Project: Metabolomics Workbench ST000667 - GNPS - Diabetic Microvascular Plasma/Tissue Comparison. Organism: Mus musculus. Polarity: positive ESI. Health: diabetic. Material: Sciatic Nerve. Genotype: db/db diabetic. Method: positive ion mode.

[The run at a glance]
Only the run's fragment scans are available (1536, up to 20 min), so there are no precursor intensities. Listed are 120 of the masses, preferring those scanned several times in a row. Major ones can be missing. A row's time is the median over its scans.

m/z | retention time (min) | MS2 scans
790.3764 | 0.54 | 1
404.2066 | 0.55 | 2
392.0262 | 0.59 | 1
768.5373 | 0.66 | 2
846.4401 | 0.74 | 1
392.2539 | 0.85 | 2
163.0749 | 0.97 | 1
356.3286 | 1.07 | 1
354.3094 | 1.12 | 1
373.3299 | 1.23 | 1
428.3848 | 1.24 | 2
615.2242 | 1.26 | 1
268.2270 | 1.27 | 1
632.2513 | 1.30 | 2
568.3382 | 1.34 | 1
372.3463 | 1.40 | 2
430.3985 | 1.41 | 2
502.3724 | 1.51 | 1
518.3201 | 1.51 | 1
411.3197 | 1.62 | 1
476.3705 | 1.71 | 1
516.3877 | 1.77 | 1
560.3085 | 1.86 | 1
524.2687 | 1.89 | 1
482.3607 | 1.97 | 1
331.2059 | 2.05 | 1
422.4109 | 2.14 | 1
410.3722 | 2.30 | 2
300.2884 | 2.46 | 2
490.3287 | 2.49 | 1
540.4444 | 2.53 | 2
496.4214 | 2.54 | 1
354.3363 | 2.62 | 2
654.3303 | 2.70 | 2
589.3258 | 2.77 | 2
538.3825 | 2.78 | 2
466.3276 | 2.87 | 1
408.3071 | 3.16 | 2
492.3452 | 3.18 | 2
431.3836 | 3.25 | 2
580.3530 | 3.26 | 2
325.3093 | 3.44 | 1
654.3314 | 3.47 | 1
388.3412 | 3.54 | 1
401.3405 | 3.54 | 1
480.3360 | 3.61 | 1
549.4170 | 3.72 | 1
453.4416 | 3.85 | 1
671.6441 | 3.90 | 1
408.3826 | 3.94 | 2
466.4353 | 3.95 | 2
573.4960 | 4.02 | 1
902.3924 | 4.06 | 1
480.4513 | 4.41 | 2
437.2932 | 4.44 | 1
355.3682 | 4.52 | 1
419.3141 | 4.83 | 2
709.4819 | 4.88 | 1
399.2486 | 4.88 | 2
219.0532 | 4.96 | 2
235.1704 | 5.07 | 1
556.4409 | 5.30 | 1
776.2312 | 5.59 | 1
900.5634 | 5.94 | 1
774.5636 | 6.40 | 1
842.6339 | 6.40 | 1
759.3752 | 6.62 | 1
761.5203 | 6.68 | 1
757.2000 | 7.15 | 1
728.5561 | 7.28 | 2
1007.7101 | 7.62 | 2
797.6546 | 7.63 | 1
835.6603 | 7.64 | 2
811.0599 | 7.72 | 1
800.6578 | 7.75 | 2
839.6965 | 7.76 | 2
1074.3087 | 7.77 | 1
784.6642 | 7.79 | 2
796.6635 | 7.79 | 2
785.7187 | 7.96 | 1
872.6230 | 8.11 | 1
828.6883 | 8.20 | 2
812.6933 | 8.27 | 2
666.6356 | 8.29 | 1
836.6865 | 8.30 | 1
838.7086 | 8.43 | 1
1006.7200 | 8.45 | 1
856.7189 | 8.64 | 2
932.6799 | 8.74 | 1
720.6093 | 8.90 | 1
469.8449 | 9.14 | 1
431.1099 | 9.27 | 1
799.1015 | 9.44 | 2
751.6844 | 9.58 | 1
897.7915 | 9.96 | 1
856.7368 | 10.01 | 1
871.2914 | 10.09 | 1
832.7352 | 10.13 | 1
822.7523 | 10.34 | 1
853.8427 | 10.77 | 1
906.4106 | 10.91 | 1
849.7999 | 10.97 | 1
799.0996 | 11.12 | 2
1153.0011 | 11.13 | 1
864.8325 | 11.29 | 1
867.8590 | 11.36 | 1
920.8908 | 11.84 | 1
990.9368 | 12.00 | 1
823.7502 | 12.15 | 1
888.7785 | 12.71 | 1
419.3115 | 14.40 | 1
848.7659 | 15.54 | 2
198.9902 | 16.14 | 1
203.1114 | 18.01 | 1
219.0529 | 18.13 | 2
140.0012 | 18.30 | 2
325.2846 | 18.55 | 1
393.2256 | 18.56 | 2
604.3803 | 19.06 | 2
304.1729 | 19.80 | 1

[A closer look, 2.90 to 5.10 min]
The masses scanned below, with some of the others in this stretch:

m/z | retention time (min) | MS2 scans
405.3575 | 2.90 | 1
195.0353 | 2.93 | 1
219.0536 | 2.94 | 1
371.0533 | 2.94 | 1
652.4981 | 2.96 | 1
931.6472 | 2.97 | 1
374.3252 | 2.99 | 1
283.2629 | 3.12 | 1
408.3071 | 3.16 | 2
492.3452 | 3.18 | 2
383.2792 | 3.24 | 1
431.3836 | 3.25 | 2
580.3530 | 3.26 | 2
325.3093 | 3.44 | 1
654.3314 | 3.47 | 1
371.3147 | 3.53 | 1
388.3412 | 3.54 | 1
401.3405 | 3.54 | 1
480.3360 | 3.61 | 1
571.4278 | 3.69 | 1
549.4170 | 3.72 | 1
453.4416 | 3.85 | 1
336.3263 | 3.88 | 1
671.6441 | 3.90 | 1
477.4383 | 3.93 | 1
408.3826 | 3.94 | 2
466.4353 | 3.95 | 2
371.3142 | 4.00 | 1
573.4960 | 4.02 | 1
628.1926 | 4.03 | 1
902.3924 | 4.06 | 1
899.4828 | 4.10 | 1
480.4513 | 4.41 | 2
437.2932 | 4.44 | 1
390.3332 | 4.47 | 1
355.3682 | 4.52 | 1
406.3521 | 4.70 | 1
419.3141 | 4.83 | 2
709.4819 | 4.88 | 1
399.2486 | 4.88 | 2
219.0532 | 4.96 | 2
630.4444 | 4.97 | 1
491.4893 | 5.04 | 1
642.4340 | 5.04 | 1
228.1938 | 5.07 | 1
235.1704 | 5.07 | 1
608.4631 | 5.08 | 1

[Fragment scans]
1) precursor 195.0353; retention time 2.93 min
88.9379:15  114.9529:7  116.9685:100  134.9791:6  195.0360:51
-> Likely inorganic or metal-containing ion. Confidence 0.80.

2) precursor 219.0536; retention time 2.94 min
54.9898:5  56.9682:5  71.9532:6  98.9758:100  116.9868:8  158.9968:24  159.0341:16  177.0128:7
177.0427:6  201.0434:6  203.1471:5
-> Likely metal adduct ion. Confidence 0.60.

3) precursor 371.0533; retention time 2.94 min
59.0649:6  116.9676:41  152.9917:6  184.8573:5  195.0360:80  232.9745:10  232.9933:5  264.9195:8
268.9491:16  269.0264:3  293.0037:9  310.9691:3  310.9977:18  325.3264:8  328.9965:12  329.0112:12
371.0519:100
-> Likely metal adduct ion. Confidence 0.78.

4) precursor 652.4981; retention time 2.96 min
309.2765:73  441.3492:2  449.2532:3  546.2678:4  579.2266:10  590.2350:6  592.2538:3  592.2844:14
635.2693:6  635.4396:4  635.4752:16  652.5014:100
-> The ion is C34H70NO10+. A better scan would help confirm this.

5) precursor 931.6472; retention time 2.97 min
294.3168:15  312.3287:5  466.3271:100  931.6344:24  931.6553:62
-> Tentative composition C46H97N2O12P2+. Confidence 0.80.
Peak formulas, by exact mass:
  m/z 294.3168 C20H40N+
  m/z 931.6553 C46H97N2O12P2+ precursor

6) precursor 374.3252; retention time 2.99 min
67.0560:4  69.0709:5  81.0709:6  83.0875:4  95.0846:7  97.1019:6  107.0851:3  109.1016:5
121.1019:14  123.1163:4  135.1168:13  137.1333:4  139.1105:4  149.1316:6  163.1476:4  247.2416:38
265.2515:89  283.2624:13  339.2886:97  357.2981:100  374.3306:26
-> Lipid MG 18:1 (C21H40O4, [M+NH4]+); chains and positions are not fixed. Confidence 0.91.
Peak formulas, by exact mass:
  m/z 69.0709 C5H9+
  m/z 81.0709 C6H9+
  m/z 95.0846 C7H11+
  m/z 97.1019 C7H13+
  m/z 109.1016 C8H13+
  m/z 121.1019 C9H13+
  m/z 123.1163 C9H15+
  m/z 135.1168 C10H15+
  m/z 137.1333 C10H17+
  m/z 149.1316 C11H17+
  m/z 163.1476 C12H19+
  m/z 247.2416 C18H31+
  m/z 265.2515 C18H33O+
  m/z 283.2624 C18H35O2+ (loss of C3H9NO2)
  m/z 339.2886 C21H39O3+ (loss of H2O + NH3)
  m/z 357.2981 C21H41O4+ (loss of NH3)
  m/z 374.3306 C21H44NO4+ precursor

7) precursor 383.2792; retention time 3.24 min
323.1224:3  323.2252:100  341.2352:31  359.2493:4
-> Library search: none. Formula candidates: C23H35N4O+ 0.50. Losses from the precursor: C3H6 to 341.2352.

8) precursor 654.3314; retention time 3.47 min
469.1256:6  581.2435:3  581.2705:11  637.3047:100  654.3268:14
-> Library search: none. Formula candidates: C42H44N3O4+ 0.27.

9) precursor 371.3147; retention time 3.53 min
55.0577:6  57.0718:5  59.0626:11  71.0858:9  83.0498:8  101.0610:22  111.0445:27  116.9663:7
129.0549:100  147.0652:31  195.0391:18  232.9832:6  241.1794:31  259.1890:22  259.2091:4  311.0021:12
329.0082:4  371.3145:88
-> C22H43O4+; most likely C22H42O4 as [M+H]+. No structure assigned. Confidence 0.98. Likely class: Fatty Acyls.
Peak formulas, by exact mass:
  m/z 71.0858 C5H11+
  m/z 83.0498 C5H7O+
  m/z 111.0445 C6H7O2+
  m/z 129.0549 C6H9O3+
  m/z 147.0652 C6H11O4+
  m/z 241.1794 C14H25O3+
  m/z 259.1890 C14H27O4+
  m/z 371.3145 C22H43O4+ precursor

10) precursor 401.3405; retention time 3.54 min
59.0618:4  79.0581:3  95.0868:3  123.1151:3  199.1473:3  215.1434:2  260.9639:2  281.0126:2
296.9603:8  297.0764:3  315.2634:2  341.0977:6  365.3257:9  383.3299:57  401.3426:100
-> C27H45O2+; most likely C27H44O2 as [M+H]+. No structure assigned. Confidence 0.91. Likely class: Steroids and steroid derivatives.
Peak formulas, by exact mass:
  m/z 199.1473 C15H19+
  m/z 383.3299 C27H43O+ (loss of H2O)
  m/z 401.3426 C27H45O2+ precursor
Structure candidates for C27H44O2 [M+H]+, most likely first:
  alfacalcidol, C=C1C(=CC=C2CCCC3(C)C2CCC3C(C)CCCC(C)C)CC(O)CC1O (32%)
  cholesta-5,7-dien-3beta,25-diol, CC(CCCC(C)(C)O)C1CCC2C3=CC=C4CC(O)CCC4(C)C3CCC21C (18%)
  cholesta-5,7-dien-3beta,24S-diol, CC(C)C(O)CCC(C)C1CCC2C3=CC=C4CC(O)CCC4(C)C3CCC21C (7%)
  Cholesta-5,7-diene-1,3-diol, CC(C)CCCC(C)C1CCC2C3=CC=C4CC(O)CC(O)C4(C)C3CCC21C (6%)
  cholesta-5,7-dien-3beta,4beta-diol, CC(C)CCCC(C)C1CCC2C3=CC=C4C(O)C(O)CCC4(C)C3CCC21C (4%)
  not listed (33%)

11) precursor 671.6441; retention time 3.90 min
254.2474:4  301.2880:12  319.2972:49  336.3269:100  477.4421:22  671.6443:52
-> The ion is C44H83N2O2+. Confidence 0.98.
Peak formulas, by exact mass:
  m/z 301.2880 C22H37+
  m/z 336.3269 C22H42NO+
  m/z 477.4421 C30H57N2O2+
  m/z 671.6443 C44H83N2O2+ precursor

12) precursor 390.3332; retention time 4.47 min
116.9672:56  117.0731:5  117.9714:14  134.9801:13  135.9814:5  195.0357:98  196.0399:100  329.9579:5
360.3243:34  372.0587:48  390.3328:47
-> Tentative composition C25H44NO2+. Some main peaks are unassigned, so the spectrum may be mixed.

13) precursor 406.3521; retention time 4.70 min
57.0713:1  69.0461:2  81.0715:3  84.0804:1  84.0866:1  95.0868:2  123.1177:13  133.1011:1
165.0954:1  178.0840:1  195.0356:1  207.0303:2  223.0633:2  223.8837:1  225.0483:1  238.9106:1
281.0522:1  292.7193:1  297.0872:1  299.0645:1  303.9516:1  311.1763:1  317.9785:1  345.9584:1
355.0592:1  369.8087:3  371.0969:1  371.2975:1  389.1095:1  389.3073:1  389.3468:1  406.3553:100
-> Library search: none. No confident formula. By mass alone: 133.1011 C10H13+, 123.1177 C9H15+.

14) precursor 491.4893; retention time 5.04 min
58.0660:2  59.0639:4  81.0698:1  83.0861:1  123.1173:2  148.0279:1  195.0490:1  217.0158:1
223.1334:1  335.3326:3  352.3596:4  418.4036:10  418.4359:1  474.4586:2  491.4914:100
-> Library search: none. No confident formula. By mass alone: 123.1173 C9H15+, 83.0861 C6H11+, 81.0698 C6H9+, 58.0660 C3H8N+.

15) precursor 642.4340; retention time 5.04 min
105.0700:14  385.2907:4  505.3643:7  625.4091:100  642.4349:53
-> Tentative composition C38H60NO7+. Confidence 0.51.
Peak formulas, by exact mass:
  m/z 105.0700 C8H9+
  m/z 625.4091 C38H57O7+ (loss of NH3)
  m/z 642.4349 C38H60NO7+ precursor
Structure candidates for C38H56O7 [M+NH4]+, most likely first:
  CCCCCCCCCCCCCCCC(=O)OCC(O)C1OC(c2ccc(C)cc2)OC2COC(c3ccc(C)cc3)OC21 (in silico) (10%)
  not listed (90%)

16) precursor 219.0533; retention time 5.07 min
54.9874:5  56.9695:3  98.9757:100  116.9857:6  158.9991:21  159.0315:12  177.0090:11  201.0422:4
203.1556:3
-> Likely metal adduct ion. Confidence 0.60.

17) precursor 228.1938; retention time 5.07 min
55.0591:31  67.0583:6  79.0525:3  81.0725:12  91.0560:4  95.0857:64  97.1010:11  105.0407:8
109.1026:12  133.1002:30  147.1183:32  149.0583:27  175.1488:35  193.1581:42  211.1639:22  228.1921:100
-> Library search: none. Formula candidates: C13H26NO2+ 0.53. If right, neutral C13H25NO2, [M+H]+. If C13H26NO2+: fragment formulas: 193.1581 C13H21O+, 175.1488 C13H19+, 97.1010 C7H13+, 95.0857 C7H11+. Losses from the precursor: H2O + NH3 to 193.1581.

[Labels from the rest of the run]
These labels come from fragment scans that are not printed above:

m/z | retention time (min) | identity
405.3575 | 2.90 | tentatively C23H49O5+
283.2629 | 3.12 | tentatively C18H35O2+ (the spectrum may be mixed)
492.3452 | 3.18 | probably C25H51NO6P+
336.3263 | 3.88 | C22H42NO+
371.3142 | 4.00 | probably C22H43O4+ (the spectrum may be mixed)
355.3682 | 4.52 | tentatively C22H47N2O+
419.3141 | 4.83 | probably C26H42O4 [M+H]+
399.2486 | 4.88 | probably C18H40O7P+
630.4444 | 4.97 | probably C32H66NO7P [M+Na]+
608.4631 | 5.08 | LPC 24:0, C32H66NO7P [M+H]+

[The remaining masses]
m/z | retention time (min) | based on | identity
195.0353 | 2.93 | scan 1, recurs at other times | probably an inorganic or metal-containing ion (perhaps background, or a peak's tail)
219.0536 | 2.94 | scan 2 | probably a metal adduct ion
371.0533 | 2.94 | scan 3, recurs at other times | probably a metal adduct ion (perhaps background, or a peak's tail)
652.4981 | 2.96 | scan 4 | probably C34H70NO10+
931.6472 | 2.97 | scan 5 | tentatively C46H97N2O12P2+
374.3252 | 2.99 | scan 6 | MG 18:1, C21H40O4 [M+NH4]+
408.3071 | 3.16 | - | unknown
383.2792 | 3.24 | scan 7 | unknown
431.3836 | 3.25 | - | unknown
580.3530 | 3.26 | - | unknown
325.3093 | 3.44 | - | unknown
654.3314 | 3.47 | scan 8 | unknown
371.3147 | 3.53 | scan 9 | probably C22H42O4 [M+H]+
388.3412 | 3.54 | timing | probably [M+NH4]+ of the molecule that gives 371.3147 (C22H42O4)
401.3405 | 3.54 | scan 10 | probably C27H44O2 [M+H]+
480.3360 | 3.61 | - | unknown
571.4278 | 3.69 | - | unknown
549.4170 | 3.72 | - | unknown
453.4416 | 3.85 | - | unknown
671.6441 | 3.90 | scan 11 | C44H83N2O2+
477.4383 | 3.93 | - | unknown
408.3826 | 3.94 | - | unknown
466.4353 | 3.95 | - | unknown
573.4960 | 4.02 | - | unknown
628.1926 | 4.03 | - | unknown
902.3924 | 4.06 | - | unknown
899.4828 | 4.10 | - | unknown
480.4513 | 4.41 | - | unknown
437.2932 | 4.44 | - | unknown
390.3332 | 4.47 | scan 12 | tentatively C25H44NO2+ (the spectrum may be mixed)
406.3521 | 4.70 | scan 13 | unknown
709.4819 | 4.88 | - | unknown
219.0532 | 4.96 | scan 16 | probably a metal adduct ion
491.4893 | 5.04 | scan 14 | unknown
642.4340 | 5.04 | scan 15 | tentatively C38H60NO7+
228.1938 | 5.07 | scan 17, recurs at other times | unknown (perhaps background, or a peak's tail)
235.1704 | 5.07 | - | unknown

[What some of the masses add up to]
- At 3.53 min, 2 masses probably come from one molecule, C22H42O4: 371.3147 [M+H]+ and 388.3412 [M+NH4]+.